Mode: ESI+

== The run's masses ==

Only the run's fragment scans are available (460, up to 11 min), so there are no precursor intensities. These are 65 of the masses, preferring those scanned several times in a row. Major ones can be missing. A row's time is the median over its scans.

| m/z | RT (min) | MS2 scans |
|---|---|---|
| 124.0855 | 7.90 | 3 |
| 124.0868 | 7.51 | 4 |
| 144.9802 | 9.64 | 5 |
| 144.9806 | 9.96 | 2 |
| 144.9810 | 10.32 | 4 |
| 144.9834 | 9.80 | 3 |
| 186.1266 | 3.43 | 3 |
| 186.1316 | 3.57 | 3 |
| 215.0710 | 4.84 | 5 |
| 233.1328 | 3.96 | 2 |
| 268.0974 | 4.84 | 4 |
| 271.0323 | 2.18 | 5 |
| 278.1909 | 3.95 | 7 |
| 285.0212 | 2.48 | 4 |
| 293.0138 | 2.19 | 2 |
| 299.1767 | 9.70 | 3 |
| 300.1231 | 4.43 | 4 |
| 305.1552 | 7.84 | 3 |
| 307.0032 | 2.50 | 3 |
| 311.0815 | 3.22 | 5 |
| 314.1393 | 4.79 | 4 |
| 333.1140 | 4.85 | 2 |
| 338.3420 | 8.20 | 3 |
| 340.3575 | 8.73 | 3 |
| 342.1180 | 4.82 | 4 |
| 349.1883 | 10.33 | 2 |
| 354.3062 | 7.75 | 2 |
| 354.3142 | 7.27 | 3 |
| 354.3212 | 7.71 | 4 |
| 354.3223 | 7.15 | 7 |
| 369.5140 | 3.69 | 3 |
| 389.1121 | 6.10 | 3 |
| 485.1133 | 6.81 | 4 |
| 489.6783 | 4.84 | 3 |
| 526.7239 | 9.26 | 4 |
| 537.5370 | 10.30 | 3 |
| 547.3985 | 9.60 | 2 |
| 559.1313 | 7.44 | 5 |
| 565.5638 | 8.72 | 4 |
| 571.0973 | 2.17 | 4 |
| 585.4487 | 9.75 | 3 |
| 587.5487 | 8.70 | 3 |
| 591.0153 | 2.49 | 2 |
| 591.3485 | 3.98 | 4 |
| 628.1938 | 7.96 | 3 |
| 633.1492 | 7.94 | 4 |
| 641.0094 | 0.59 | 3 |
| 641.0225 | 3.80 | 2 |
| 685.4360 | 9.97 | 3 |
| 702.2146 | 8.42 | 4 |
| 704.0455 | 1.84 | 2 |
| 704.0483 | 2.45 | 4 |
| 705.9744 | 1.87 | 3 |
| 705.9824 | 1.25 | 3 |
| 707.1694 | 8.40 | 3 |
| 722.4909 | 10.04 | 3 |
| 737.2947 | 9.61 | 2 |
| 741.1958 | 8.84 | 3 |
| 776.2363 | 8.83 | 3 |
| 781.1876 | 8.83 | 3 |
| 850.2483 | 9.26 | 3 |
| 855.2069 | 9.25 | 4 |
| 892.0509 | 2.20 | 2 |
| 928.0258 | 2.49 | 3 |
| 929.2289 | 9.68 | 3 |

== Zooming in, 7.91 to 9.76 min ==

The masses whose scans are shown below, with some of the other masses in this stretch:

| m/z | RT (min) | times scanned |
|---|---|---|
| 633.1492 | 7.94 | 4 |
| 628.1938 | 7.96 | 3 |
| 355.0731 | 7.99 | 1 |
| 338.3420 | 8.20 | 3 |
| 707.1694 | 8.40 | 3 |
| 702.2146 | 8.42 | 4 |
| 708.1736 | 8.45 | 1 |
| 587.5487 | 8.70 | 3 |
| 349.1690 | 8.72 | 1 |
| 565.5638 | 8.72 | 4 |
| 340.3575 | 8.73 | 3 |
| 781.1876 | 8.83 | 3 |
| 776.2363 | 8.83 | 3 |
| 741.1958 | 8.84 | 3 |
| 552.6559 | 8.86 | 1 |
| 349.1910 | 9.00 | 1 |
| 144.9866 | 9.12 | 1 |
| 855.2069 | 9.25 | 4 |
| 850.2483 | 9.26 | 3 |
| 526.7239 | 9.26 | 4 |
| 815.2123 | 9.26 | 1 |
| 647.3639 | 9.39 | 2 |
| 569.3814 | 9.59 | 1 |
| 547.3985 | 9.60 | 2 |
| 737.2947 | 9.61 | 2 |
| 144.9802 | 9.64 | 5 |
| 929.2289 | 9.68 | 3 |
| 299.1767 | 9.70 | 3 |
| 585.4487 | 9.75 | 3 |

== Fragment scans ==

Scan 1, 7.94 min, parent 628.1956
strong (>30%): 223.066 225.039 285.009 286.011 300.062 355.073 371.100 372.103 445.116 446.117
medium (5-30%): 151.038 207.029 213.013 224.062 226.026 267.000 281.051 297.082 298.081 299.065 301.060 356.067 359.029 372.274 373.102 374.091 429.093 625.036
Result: Reads as siloxane background ion. Confidence 0.95.

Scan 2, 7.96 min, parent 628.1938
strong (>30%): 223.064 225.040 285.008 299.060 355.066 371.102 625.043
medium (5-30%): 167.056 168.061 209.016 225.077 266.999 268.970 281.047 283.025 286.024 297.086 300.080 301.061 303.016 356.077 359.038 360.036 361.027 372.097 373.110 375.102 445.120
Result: Reads as siloxane background ion. A better scan would help confirm this. Confidence 0.93.

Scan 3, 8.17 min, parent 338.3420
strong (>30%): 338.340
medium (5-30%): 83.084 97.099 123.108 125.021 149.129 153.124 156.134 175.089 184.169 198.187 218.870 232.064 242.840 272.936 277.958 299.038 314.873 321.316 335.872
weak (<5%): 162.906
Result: C22H44NO+; most likely C22H43NO as [M+H]+. No structure assigned.

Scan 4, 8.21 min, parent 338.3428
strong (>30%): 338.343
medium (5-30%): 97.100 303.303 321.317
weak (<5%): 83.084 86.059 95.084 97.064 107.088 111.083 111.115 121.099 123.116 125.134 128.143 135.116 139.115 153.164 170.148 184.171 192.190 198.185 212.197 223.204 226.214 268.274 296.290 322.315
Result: Best ion formula, uncertain: C22H44NO+.

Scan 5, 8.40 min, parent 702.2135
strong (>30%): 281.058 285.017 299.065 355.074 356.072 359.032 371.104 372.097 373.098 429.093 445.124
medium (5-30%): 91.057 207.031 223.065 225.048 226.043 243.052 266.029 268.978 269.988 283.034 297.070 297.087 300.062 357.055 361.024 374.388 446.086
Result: Reads as siloxane background ion. A better scan would help confirm this. Confidence 0.93.

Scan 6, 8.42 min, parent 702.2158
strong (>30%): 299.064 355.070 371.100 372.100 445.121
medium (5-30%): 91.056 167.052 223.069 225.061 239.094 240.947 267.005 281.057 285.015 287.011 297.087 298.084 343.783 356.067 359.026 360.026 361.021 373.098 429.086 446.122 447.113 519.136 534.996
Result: Reads as siloxane background ion. Confidence 0.95.

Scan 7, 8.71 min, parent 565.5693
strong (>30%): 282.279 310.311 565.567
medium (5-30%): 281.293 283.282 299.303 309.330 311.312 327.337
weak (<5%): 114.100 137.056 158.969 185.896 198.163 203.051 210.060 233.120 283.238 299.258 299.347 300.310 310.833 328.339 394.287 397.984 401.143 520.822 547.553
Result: C36H73N2O2+; most likely C36H72N2O2 as [M+H]+. No structure assigned. A better scan would help confirm this. Confidence 0.71.
Assigned peaks:
281.293 C18H37N2+
282.279 C18H36NO+
310.311 C20H40NO+
327.337 C20H43N2O+
547.553 C36H71N2O+ (H2O lost)
565.567 C36H73N2O2+ precursor
Chance of each structure for C36H72N2O2 [M+H]+:
N-[2-(hexadecanoylamino)ethyl]octadecanamide, CCCCCCCCCCCCCCCCCC(=O)NCCNC(=O)CCCCCCCCCCCCCCC, p=52%
none of these, p=48%

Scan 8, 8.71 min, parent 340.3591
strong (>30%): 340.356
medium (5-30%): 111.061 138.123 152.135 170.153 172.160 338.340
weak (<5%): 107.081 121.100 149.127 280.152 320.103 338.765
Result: Best ion formula, uncertain: C22H46NO+. A better scan would help confirm this.

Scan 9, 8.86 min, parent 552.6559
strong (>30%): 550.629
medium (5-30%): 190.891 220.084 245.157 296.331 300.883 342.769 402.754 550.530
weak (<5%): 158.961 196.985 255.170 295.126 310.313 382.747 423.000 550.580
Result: Reads as inorganic or metal-containing ion. Confidence 0.65.

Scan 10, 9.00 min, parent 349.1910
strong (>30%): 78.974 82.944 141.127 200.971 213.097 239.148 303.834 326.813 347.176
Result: Best ion formula, uncertain: C22H25N2O2+.

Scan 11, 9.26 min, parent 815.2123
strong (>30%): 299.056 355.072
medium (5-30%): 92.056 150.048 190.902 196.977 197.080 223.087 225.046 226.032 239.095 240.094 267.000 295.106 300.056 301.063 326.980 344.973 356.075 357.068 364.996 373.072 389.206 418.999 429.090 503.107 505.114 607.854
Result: Reads as siloxane background ion. A better scan would help confirm this. Confidence 0.93.

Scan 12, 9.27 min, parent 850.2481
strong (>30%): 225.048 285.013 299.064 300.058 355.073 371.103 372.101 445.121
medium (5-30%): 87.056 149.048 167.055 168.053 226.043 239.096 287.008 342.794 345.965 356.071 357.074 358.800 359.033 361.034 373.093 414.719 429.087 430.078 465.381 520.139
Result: Reads as siloxane background ion. A better scan would help confirm this. Confidence 0.93.

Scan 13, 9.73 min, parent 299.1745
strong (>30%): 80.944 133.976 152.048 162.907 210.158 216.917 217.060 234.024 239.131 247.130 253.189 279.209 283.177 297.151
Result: Best ion formula, uncertain: C16H24N2NaO2+. A better scan would help confirm this.

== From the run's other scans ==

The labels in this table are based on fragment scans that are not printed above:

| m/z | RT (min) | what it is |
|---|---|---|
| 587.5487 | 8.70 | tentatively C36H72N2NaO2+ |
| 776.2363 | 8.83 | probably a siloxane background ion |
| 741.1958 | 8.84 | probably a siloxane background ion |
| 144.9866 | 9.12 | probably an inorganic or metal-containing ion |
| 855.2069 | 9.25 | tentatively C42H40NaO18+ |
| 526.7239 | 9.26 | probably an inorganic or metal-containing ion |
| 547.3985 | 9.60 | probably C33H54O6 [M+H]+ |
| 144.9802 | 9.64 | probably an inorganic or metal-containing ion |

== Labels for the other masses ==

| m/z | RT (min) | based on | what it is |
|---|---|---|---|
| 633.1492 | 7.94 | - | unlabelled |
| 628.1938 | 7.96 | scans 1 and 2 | probably a siloxane background ion |
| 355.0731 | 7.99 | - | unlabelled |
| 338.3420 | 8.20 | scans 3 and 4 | probably C22H43NO [M+H]+ |
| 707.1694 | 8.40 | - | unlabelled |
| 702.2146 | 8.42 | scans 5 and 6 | probably a siloxane background ion |
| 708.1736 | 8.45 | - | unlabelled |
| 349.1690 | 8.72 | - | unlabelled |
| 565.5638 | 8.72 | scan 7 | probably C36H72N2O2 [M+H]+ |
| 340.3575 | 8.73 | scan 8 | tentatively C22H46NO+ |
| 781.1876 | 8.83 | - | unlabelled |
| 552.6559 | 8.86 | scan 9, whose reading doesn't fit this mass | unlabelled |
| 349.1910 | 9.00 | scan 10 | tentatively C22H25N2O2+ |
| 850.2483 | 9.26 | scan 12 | probably a siloxane background ion |
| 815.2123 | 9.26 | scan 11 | probably a siloxane background ion |
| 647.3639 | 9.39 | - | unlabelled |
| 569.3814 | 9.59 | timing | probably [M+Na]+ of the molecule that gives 547.3985 (C33H54O6) |
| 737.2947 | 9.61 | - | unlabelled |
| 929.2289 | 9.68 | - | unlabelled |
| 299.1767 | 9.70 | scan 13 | tentatively C16H24N2NaO2+ |
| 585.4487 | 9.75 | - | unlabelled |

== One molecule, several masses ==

- At 9.60 min, 2 masses probably come from one molecule, C33H54O6: 547.3985 [M+H]+ and 569.3814 [M+Na]+.